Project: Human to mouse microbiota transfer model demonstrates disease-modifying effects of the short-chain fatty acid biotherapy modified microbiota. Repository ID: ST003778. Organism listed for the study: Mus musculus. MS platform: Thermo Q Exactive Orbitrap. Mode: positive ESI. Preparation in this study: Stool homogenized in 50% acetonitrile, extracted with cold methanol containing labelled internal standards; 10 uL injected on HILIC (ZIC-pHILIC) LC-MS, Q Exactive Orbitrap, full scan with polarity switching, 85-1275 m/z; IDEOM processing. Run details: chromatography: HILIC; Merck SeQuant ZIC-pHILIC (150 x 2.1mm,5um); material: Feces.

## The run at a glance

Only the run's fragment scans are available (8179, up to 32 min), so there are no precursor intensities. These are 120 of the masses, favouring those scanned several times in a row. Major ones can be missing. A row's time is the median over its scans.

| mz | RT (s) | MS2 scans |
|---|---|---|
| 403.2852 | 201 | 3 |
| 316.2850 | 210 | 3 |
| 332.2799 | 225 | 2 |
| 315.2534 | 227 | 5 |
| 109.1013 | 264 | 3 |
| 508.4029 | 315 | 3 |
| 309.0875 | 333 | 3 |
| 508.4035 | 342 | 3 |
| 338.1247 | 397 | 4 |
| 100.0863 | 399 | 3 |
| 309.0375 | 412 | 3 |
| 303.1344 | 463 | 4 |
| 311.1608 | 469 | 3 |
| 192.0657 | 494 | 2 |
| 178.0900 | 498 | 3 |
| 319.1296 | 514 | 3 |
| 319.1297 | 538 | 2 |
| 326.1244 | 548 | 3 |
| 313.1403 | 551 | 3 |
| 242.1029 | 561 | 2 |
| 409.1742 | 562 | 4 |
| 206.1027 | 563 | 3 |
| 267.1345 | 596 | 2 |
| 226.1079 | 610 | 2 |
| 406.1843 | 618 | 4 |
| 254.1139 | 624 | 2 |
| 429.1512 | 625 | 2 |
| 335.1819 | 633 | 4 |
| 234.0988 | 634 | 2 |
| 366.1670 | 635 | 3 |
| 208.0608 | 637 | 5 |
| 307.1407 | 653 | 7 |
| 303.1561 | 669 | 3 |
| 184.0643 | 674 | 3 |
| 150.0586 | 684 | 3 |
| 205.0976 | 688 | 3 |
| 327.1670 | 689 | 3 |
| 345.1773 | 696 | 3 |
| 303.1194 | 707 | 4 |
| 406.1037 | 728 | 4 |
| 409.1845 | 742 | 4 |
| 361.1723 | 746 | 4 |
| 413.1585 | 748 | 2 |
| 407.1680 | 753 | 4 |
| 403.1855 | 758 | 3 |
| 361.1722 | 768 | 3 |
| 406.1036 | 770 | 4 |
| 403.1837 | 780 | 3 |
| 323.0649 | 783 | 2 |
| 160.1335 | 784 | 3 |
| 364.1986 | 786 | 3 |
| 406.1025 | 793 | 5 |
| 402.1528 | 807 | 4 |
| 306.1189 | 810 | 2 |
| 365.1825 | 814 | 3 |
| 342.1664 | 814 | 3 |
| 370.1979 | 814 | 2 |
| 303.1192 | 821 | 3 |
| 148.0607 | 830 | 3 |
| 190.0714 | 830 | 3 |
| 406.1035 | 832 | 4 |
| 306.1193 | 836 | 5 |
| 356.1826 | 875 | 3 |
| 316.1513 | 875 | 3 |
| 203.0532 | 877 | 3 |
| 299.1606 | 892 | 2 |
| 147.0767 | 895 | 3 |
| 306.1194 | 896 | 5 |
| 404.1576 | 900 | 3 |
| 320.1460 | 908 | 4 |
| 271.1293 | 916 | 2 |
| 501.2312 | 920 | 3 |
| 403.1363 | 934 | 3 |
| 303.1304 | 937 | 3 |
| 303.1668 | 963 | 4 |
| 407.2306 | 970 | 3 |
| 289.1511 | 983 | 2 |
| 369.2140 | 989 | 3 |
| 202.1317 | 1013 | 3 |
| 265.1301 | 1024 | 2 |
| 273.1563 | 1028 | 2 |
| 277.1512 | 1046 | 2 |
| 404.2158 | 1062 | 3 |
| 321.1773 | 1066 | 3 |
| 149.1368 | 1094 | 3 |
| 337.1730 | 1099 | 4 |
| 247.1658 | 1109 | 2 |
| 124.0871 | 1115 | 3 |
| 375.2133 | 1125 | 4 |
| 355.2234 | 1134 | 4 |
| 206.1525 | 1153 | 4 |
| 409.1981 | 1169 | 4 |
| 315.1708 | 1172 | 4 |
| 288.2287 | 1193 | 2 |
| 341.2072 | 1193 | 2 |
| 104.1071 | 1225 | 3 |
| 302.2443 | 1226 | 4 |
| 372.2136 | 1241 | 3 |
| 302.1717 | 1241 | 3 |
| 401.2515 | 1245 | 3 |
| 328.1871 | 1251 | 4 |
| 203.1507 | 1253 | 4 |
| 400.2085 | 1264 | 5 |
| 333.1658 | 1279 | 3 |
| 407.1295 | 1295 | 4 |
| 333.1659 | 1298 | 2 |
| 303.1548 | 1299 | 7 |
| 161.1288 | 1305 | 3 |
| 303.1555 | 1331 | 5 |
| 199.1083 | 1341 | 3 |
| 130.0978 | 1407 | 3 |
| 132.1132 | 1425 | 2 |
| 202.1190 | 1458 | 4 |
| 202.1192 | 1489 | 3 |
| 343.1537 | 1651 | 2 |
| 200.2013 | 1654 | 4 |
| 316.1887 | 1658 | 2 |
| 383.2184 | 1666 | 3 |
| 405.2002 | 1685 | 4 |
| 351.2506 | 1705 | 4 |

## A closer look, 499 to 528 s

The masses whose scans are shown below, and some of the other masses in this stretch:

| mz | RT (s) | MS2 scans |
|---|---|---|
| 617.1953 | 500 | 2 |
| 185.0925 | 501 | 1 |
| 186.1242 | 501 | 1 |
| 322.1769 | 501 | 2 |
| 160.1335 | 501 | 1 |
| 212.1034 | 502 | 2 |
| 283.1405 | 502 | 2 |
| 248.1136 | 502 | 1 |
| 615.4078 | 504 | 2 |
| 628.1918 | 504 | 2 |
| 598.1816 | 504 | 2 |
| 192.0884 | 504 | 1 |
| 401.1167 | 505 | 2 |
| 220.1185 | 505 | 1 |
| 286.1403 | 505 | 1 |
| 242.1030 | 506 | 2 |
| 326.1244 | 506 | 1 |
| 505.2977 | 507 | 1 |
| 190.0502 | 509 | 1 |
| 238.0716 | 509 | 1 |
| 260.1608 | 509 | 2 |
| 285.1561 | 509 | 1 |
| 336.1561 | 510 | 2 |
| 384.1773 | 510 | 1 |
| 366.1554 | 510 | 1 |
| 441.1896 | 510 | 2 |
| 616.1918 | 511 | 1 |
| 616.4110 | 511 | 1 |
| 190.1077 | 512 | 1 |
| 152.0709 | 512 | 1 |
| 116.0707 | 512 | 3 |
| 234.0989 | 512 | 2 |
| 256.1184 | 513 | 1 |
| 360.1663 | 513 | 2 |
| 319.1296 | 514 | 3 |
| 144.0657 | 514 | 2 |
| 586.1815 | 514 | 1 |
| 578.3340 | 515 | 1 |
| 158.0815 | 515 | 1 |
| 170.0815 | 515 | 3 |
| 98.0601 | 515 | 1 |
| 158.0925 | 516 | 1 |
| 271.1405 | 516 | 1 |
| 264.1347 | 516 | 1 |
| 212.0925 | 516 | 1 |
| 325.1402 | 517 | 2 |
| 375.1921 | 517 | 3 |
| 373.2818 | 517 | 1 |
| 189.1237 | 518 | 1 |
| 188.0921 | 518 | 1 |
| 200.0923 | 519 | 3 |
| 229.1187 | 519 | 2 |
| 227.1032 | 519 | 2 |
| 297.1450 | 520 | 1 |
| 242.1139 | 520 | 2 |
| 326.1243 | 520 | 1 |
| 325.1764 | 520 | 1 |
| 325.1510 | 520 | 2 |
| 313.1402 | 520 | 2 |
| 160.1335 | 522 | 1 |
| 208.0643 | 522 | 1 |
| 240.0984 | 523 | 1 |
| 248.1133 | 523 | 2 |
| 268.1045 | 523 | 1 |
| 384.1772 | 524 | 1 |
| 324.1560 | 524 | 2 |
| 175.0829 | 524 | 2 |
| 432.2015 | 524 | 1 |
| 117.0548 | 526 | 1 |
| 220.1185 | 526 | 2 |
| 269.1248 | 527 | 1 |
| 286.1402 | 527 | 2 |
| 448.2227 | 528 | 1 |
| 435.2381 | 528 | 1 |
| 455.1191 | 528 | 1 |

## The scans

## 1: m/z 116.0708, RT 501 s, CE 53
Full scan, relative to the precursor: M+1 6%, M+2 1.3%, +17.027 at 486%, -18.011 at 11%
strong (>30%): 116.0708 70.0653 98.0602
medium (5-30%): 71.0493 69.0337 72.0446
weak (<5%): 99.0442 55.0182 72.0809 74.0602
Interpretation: Fragments: 99.0442 C5H7O2+, 98.0602 C5H8NO+, 72.0446 C3H6NO+, 71.0493 C4H7O+, 70.0653 C4H8N+, 69.0337 C4H5O+. The ion is C5H10NO2+. Possibly formed in the source. Estimated probability 1.00.

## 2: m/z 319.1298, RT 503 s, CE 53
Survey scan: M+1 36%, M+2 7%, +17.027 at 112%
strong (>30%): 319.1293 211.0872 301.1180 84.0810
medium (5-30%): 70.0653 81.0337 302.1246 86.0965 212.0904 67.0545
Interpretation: Ion C16H19N2O5+, likely [M+H]+ of C16H18N2O5; structure open. A better scan would help confirm this. Estimated probability 0.75.
Chance of each structure for C16H18N2O5 [M+H]+:
- 1-(9H-pyrido[3,4-b]indol-1-yl)pentane-1,2,3,4,5-pentol, OCC(O)C(O)C(O)C(O)c1nccc2c1[nH]c1ccccc12 (in silico), p=0.08
- OCc1cc2c([nH]c3ccccc32)c(C(O)C(O)C(O)CO)n1, p=0.04
- 1-(1H-perimidin-2-yl)pentane-1,2,3,4,5-pentol, OCC(O)C(O)C(O)C(O)C1=Nc2cccc3cccc(c23)N1, p=0.03
- not listed, p=0.85

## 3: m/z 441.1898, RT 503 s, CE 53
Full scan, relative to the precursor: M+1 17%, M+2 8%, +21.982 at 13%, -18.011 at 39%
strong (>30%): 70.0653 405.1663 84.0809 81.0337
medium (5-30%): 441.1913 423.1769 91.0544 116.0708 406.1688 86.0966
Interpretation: By mass alone: 116.0708 C5H10NO2+, 91.0544 C7H7+, 84.0809 C5H10N+, 81.0337 C5H5O+, 70.0653 C4H8N+.

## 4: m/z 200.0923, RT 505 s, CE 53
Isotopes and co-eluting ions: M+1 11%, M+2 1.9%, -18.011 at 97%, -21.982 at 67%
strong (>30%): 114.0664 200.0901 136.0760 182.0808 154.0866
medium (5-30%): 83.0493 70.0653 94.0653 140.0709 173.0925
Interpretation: Neutral losses: H2O to 182.0808, CH2O2 to 154.0866, C2H4O2 to 140.0709, CH2O2 + H2O to 136.0760. By mass alone: 154.0866 C8H12NO2+, 136.0760 C8H10NO+, 94.0653 C6H8N+, 83.0493 C5H7O+, 70.0653 C4H8N+.

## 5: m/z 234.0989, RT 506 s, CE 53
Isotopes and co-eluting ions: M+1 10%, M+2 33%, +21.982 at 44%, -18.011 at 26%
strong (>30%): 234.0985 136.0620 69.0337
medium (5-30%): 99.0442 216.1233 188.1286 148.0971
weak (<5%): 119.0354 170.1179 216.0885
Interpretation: Assigned product ions: 216.0885 C10H10N5O+, 136.0620 C5H6N5+, 119.0354 C5H3N4+, 99.0442 C5H7O2+, 69.0337 C4H5O+. Ion C10H12N5O2+, likely [M+H]+ of C10H11N5O2; structure open. Estimated probability 0.84.

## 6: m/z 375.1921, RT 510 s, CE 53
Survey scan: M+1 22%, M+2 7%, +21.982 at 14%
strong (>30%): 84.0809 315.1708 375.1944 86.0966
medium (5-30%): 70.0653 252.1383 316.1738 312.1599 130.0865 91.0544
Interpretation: Neutral losses: C2H4O2 to 315.1708. Ranked ion formulas (unconfirmed): C20H27N2O5+, score 0.80. If C20H27N2O5+: fragments: 315.1708 C18H23N2O3+, 86.0966 C5H12N+, 84.0809 C5H10N+.

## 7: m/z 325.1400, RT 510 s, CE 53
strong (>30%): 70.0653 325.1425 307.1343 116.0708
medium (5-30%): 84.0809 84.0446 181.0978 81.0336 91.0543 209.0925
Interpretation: By mass alone: 116.0708 C5H10NO2+, 84.0809 C5H10N+, 84.0446 C4H6NO+, 81.0336 C5H5O+, 70.0653 C4H8N+. The spectrum may be mixed.

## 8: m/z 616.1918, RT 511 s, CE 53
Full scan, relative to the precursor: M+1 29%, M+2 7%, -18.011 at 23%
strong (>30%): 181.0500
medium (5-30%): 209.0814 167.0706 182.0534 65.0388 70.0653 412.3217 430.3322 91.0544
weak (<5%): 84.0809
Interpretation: By mass alone: 167.0706 C9H11O3+, 91.0544 C7H7+, 70.0653 C4H8N+, 65.0388 C5H5+.

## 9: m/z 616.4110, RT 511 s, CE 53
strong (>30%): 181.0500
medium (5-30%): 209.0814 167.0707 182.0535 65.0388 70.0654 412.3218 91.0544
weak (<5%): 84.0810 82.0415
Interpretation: By mass alone: 167.0707 C9H11O3+, 91.0544 C7H7+, 70.0654 C4H8N+, 65.0388 C5H5+. Ranked ion formulas (unconfirmed): C38H54N3O4+, score 0.26. The spectrum may be mixed.

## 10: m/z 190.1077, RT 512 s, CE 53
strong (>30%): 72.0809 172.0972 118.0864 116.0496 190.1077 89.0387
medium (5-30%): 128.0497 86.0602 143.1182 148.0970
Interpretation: Fragments: 172.0972 C8H14NO3+, 72.0809 C4H10N+. The ion is C8H16NO4+. Estimated probability 1.00.

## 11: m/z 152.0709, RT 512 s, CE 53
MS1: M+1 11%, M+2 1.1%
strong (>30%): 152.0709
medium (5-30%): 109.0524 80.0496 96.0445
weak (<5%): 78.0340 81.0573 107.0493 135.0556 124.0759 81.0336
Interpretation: Assigned product ions: 96.0445 C5H6NO+, 80.0496 C5H6N+, 78.0340 C5H4N+. The ion is C8H10NO2+. Estimated probability 0.99.

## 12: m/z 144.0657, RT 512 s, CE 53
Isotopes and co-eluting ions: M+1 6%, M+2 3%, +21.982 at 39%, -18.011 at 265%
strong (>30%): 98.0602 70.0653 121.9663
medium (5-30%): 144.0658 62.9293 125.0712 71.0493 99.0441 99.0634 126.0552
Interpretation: Peaks explained: 99.0441 C5H7O2+, 98.0602 C5H8NO+, 71.0493 C4H7O+, 70.0653 C4H8N+. The ion is C6H10NO3+. Estimated probability 1.00.

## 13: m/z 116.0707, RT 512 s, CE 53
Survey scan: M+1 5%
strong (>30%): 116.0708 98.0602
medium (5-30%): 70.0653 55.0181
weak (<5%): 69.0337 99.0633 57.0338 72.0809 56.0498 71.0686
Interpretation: Assigned ions: 98.0602 C5H8NO+, 70.0653 C4H8N+, 69.0337 C4H5O+, 57.0338 C3H5O+, 55.0181 C3H3O+. The ion is C5H10NO2+. Estimated probability 1.00.

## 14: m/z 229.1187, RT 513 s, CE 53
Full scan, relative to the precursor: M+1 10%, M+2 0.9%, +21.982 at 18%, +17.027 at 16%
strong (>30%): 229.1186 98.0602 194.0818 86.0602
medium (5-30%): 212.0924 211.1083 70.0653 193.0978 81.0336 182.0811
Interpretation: Fragment formulas: 212.0924 C10H14NO4+, 194.0818 C10H12NO3+, 98.0602 C5H8NO+, 86.0602 C4H8NO+. The ion is C10H17N2O4+. Estimated probability 0.99.

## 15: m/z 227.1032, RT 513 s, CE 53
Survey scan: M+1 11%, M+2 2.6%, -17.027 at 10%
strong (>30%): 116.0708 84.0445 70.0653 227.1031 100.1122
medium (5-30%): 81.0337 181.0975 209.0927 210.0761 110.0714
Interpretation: Diagnostic: 70.0653 pyrrolinium (proline/pyrrolidine immonium). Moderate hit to PyroGlu-Pro, O=C(C1CCC(=O)N1)N1CCCC1C(=O)O; C10H14N2O4 as [M+H]+. The formula is firmer than the structure. The spectrum does not separate it from carbidopa (CC(Cc1ccc(O)c(O)c1)(NN)C(=O)O). Compound class: Organic acids and derivatives / Carboxylic acids and derivatives.

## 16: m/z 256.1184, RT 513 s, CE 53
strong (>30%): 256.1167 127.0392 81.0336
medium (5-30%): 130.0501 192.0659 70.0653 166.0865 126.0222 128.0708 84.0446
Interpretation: Ranked ion formulas (unconfirmed): C12H18NO5+, score 0.95. If C12H18NO5+: assigned ions: 127.0392 C6H7O3+, 81.0336 C5H5O+. The spectrum may be mixed.

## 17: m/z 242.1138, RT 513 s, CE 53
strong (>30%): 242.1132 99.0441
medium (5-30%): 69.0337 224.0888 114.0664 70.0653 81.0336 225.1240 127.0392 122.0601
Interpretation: Fragment formulas: 114.0664 C4H8N3O+, 99.0441 C5H7O2+, 70.0653 C4H8N+, 69.0337 C4H5O+. Ion C10H16N3O4+, likely [M+H]+ of C10H15N3O4; structure open. Estimated probability 0.83. The spectrum may be mixed.
Chance of each structure for C10H15N3O4 [M+H]+:
- COCc1cn(C2COC3C(O)COC32)nn1, p=0.49
- not listed, p=0.51

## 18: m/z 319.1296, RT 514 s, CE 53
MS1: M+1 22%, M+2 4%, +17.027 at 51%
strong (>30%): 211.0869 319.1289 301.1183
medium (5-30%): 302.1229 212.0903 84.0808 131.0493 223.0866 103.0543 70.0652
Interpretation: Peaks explained: 301.1183 C16H17N2O4+, 223.0866 C14H11N2O+, 211.0869 C13H11N2O+, 131.0493 C9H7O+, 103.0543 C8H7+, 84.0808 C5H10N+. Ion C16H19N2O5+, likely [M+H]+ of C16H18N2O5; structure open. Estimated probability 0.76.
Chance of each structure for C16H18N2O5 [M+H]+:
- 1-(9H-pyrido[3,4-b]indol-1-yl)pentane-1,2,3,4,5-pentol, OCC(O)C(O)C(O)C(O)c1nccc2c1[nH]c1ccccc12 (in silico), p=0.11
- OCc1cc2c([nH]c3ccccc32)c(C(O)C(O)C(O)CO)n1, p=0.06
- 1-(1H-perimidin-2-yl)pentane-1,2,3,4,5-pentol, OCC(O)C(O)C(O)C(O)C1=Nc2cccc3cccc(c23)N1, p=0.04
- not listed, p=0.79

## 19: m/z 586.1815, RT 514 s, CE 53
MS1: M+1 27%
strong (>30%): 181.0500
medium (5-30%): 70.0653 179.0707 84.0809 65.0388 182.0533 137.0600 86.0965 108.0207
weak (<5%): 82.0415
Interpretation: By mass alone: 137.0600 C8H9O2+, 86.0965 C5H12N+, 84.0809 C5H10N+, 70.0653 C4H8N+, 65.0388 C5H5+.

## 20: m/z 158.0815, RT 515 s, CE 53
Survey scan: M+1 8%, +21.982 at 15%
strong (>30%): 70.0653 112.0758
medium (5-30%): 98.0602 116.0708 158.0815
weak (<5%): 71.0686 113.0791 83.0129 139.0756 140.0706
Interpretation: Assigned product ions: 116.0708 C5H10NO2+, 112.0758 C6H10NO+, 98.0602 C5H8NO+, 70.0653 C4H8N+. The ion is C7H12NO3+. Estimated probability 1.00. Likely class: Carboxylic acids and derivatives.

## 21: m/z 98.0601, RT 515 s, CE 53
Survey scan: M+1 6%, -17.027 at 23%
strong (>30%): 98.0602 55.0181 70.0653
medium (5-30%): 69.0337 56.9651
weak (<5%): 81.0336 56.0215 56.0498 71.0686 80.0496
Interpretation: Assigned ions: 81.0336 C5H5O+, 70.0653 C4H8N+, 69.0337 C4H5O+, 55.0181 C3H3O+. The ion is C5H8NO+. Estimated probability 0.99.

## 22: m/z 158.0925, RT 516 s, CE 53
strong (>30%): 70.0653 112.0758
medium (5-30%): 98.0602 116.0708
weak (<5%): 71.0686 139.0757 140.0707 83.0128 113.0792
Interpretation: Peaks explained: 98.0602 C5H8NO+, 70.0653 C4H8N+. Ion C6H12N3O2+, likely [M+H]+ of C6H11N3O2; structure open. Estimated probability 0.95.

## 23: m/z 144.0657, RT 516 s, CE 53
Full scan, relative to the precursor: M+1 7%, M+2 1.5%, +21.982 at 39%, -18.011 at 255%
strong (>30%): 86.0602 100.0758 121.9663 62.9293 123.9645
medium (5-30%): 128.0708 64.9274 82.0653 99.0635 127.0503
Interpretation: Assigned product ions: 100.0758 C5H10NO+, 86.0602 C4H8NO+, 82.0653 C5H8N+. The ion is C6H10NO3+. Possibly formed in the source. Estimated probability 0.96.

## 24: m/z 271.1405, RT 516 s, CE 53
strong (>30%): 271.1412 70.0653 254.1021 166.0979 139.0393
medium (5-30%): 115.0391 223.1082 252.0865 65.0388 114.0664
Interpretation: Peaks explained: 166.0979 C8H12N3O+, 139.0393 C7H7O3+, 115.0391 C5H7O3+, 114.0664 C4H8N3O+, 70.0653 C4H8N+, 65.0388 C5H5+. Ion C11H19N4O4+, likely [M+H]+ of C11H18N4O4; structure open. Estimated probability 0.93. Likely class: Carboxylic acids and derivatives.
Chance of each structure for C11H18N4O4 [M+H]+:
- CC(=O)NC(CCCN=C1NC(=O)C(C)N1)C(=O)O (in silico), p=0.15
- not listed, p=0.85

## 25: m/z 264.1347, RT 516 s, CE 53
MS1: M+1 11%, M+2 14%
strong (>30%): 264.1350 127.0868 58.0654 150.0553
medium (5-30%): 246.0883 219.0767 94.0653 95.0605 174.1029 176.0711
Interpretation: Assigned ions: 150.0553 C8H8NO2+, 127.0868 C6H11N2O+, 58.0654 C3H8N+. Ion formula probably C13H18N3O3+. Estimated probability 0.52.

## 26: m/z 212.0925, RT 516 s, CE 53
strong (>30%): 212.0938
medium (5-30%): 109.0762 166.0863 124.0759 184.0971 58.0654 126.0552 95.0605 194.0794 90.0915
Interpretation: Neutral losses: CO to 184.0971, CH2O2 to 166.0863. By mass alone: 126.0552 C6H8NO2+, 124.0759 C7H10NO+, 109.0762 C6H9N2+, 95.0605 C5H7N2+, 58.0654 C3H8N+. The spectrum may be mixed.

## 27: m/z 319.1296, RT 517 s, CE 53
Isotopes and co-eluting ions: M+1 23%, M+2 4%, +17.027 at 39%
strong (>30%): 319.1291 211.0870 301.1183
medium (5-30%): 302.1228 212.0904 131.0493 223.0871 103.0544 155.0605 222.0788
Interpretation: Assigned product ions: 301.1183 C16H17N2O4+, 223.0871 C14H11N2O+, 211.0870 C13H11N2O+, 155.0605 C10H7N2+, 131.0493 C9H7O+, 103.0544 C8H7+. Ion C16H19N2O5+, likely [M+H]+ of C16H18N2O5; structure open. Estimated probability 0.76.
Chance of each structure for C16H18N2O5 [M+H]+:
- 1-(9H-pyrido[3,4-b]indol-1-yl)pentane-1,2,3,4,5-pentol, OCC(O)C(O)C(O)C(O)c1nccc2c1[nH]c1ccccc12 (in silico), p=0.11
- OCc1cc2c([nH]c3ccccc32)c(C(O)C(O)C(O)CO)n1, p=0.06
- 1-(1H-perimidin-2-yl)pentane-1,2,3,4,5-pentol, OCC(O)C(O)C(O)C(O)C1=Nc2cccc3cccc(c23)N1, p=0.04
- not listed, p=0.79

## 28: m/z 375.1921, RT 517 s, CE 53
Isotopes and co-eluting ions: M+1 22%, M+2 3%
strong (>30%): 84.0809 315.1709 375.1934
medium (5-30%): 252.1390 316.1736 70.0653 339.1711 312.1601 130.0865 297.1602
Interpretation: Fragment formulas: 315.1709 C18H23N2O3+, 84.0809 C5H10N+. Ion C20H27N2O5+, likely [M+H]+ of C20H26N2O5; structure open. Estimated probability 0.90.

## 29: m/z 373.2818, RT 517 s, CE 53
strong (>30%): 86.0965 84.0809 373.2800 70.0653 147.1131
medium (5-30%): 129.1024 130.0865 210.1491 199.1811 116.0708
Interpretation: Marker ions: 86.0965 leucine/isoleucine immonium. [M+H]+ of C18H36N4O4. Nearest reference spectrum isoleucylisoleucyllysine, CCC(C)C(N)C(=O)NC(C(=O)NC(CCCCN)C(=O)O)C(C)CC; the fit is partial, so an isomer is as likely.

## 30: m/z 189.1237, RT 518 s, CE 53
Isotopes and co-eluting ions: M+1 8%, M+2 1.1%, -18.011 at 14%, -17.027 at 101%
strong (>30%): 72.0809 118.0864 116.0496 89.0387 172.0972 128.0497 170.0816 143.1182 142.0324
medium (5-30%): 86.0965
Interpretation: Fragments: 118.0864 C5H12NO2+, 89.0387 C7H5+, 72.0809 C4H10N+. The ion is C8H17N2O3+. Estimated probability 0.98.

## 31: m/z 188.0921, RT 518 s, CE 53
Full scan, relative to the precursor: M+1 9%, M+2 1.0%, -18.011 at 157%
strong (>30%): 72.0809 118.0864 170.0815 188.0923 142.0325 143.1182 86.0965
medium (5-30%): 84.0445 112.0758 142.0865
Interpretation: Assigned product ions: 118.0864 C5H12NO2+, 72.0809 C4H10N+. The ion is C8H14NO4+. Estimated probability 0.99.

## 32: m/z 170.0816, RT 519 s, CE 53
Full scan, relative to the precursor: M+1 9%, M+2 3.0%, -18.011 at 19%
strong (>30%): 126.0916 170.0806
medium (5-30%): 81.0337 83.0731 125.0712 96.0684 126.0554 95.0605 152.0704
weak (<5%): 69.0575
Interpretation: Peaks explained: 126.0916 C7H12NO+, 81.0337 C5H5O+. The ion is C8H12NO3+. Estimated probability 0.99.

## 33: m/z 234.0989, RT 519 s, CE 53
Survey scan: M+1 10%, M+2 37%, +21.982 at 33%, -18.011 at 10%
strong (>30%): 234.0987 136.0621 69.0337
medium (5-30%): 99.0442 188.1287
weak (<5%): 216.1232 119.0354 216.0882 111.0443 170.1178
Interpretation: Peaks explained: 136.0621 C5H6N5+, 99.0442 C5H7O2+, 69.0337 C4H5O+. The ion is C10H12N5O2+. Estimated probability 0.98.

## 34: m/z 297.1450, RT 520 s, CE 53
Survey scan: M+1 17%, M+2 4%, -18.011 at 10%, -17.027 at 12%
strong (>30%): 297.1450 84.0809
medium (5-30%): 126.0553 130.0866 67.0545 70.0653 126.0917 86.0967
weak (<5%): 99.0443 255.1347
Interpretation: Assigned ions: 130.0866 C6H12NO2+, 126.0553 C6H8NO2+, 84.0809 C5H10N+. The ion is C14H21N2O5+. Estimated probability 1.00. Likely class: Carboxylic acids and derivatives.

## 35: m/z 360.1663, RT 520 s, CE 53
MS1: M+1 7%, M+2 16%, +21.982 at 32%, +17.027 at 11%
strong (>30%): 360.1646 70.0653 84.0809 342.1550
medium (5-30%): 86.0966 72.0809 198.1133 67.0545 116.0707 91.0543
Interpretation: Fragment formulas: 342.1550 C16H24NO7+, 198.1133 C10H16NO3+, 86.0966 C5H12N+, 84.0809 C5H10N+, 72.0809 C4H10N+, 70.0653 C4H8N+. Ion formula probably C16H26NO8+. Estimated probability 0.63.

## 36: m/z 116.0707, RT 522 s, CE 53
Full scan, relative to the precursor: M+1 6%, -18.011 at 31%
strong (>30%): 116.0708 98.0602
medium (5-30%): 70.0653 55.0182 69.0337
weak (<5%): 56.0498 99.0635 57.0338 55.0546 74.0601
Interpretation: Assigned ions: 98.0602 C5H8NO+, 70.0653 C4H8N+, 69.0337 C4H5O+, 55.0182 C3H3O+. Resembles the [M+H]+ spectrum of 5-aminolevulinic acid (NCC(=O)CCC(=O)O, m/z 132.0655); the precursor differs by -O. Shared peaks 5, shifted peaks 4. Formula C5H9NO2, [M+H]+. Probably one oxygen fewer (a deoxy form); the site is not known. The formula is firmer than the structure.

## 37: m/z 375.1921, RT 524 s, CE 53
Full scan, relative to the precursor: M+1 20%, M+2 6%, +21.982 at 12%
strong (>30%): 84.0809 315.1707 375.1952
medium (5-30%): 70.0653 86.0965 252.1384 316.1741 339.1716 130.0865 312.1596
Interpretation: Neutral losses: 2 H2O to 339.1716, C2H4O2 to 315.1707. Ion C20H27N2O5+, likely [M+H]+ of C20H26N2O5; structure open. A better scan would help confirm this. Estimated probability 0.87.

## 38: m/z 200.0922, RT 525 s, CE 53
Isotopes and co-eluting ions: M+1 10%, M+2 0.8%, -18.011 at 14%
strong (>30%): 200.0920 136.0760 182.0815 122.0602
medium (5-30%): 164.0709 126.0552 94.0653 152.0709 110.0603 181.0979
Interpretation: Peaks explained: 182.0815 C9H12NO3+, 136.0760 C8H10NO+, 122.0602 C7H8NO+. Ion C9H14NO4+, likely [M+H]+ of C9H13NO4; structure open. Estimated probability 0.82.
Chance of each structure for C9H13NO4 [M+H]+:
- Cc1ncc(CO)c(C(O)CO)c1O (in silico), p=0.15
- 1-(3-hydroxy-6-methyl-2-pyridinyl)propane-1,2,3-triol, Cc1ccc(O)c(C(O)C(O)CO)n1, p=0.05
- CC(=O)C1=CC(=O)CC(O)C(CO)N1, p=0.04
- not listed, p=0.76

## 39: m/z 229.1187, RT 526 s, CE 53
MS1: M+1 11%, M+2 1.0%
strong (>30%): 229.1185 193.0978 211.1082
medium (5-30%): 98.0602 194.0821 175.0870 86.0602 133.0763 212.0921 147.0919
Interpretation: Assigned ions: 211.1082 C10H15N2O3+, 194.0821 C10H12NO3+, 193.0978 C10H13N2O2+, 98.0602 C5H8NO+. The ion is C10H17N2O4+. Estimated probability 0.99.

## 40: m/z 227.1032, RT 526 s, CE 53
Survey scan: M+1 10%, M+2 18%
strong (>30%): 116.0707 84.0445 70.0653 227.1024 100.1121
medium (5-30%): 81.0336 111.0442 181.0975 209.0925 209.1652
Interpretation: Losses: CH2O2 (formic acid (or H2O + CO)) to 181.0975. Marker ions: 70.0653 pyrrolinium (proline/pyrrolidine immonium). Tentative: PyroGlu-Pro (C10H14N2O4, [M+H]+), O=C1CCC(C(=O)N2CCCC2C(=O)O)N1, or a close isomer. Alternative with the same formula: carbidopa (CC(Cc1ccc(O)c(O)c1)(NN)C(=O)O). Class: Organic acids and derivatives > Carboxylic acids and derivatives.

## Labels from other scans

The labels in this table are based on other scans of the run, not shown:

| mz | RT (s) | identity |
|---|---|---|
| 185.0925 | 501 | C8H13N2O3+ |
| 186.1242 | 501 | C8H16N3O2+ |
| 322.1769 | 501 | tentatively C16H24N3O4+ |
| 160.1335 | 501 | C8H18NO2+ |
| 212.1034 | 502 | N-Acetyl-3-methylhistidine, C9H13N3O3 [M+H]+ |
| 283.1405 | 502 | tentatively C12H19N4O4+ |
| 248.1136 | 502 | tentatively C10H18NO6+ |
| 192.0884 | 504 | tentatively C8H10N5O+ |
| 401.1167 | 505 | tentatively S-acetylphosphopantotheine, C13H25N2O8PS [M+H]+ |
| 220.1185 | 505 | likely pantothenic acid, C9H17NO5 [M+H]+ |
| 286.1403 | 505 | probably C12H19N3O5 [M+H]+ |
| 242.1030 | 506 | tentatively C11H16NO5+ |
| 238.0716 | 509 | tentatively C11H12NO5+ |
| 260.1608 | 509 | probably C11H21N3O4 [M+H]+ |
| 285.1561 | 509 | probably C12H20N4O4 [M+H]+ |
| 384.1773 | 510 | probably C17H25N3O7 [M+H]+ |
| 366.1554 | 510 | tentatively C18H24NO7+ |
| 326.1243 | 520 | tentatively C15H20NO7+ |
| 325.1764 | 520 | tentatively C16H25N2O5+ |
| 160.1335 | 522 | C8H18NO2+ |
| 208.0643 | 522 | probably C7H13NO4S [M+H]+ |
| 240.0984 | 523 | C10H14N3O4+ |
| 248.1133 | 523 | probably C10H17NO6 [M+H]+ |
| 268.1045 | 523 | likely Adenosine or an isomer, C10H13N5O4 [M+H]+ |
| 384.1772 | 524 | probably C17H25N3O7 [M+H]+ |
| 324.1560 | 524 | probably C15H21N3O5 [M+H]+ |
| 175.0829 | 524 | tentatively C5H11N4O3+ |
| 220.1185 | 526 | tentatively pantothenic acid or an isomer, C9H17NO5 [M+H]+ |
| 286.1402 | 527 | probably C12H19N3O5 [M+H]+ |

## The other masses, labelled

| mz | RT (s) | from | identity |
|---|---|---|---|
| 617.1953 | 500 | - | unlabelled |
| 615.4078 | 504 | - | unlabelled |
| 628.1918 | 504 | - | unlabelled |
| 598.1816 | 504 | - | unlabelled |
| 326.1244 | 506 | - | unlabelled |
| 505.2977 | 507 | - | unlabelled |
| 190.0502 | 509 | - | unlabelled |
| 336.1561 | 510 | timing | probably [M+NH4]+ of the molecule that gives 319.1296 (C16H18N2O5) |
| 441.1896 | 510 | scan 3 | unlabelled |
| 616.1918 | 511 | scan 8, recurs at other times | unlabelled (perhaps background, or a peak's tail) |
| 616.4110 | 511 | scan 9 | unlabelled |
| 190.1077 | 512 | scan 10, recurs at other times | C8H16NO4+ (perhaps background, or a peak's tail) |
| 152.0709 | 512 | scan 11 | C8H10NO2+ |
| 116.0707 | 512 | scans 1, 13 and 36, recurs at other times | probably C5H9NO2 [M+H]+ (perhaps background, or a peak's tail) |
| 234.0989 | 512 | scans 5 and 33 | probably C10H11N5O2 [M+H]+ |
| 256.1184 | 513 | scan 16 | unlabelled |
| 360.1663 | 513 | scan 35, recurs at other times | tentatively C16H26NO8+ (perhaps background, or a peak's tail) |
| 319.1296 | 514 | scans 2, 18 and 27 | probably C16H18N2O5 [M+H]+ |
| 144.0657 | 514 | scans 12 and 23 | C6H10NO3+ |
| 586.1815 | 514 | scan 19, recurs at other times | unlabelled (perhaps background, or a peak's tail) |
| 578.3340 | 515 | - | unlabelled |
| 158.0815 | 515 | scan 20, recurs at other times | C7H12NO3+ (perhaps background, or a peak's tail) |
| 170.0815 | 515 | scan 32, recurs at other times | C8H12NO3+ (perhaps background, or a peak's tail) |
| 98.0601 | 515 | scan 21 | C5H8NO+ |
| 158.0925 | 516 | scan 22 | probably C6H11N3O2 [M+H]+ |
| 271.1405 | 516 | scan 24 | probably C11H18N4O4 [M+H]+ |
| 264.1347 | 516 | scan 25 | tentatively C13H18N3O3+ |
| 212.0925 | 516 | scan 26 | unlabelled |
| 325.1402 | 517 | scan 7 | unlabelled |
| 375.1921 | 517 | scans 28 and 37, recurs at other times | probably C20H26N2O5 [M+H]+ (perhaps background, or a peak's tail) |
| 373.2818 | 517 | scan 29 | tentatively isoleucylisoleucyllysine or an isomer, C18H36N4O4 [M+H]+ |
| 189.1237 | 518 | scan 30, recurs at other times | C8H17N2O3+ (perhaps background, or a peak's tail) |
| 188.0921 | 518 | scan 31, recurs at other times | C8H14NO4+ (perhaps background, or a peak's tail) |
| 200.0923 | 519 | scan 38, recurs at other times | probably C9H13NO4 [M+H]+ (perhaps background, or a peak's tail) |
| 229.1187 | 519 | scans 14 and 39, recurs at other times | C10H17N2O4+ (perhaps background, or a peak's tail) |
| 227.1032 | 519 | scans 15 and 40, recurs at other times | tentatively PyroGlu-Pro or an isomer, C10H14N2O4 [M+H]+ (perhaps background, or a peak's tail) |
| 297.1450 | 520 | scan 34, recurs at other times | C14H21N2O5+ (perhaps background, or a peak's tail) |
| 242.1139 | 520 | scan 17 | probably C10H15N3O4 [M+H]+ (the spectrum may be mixed) |
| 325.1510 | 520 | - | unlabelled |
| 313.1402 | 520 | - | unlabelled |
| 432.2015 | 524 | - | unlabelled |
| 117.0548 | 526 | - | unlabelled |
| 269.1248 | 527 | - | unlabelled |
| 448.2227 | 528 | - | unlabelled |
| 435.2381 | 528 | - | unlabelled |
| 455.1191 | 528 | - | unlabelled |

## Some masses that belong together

- At 514 s, 2 masses probably come from one molecule, C16H18N2O5: 319.1296 [M+H]+ and 336.1561 [M+NH4]+.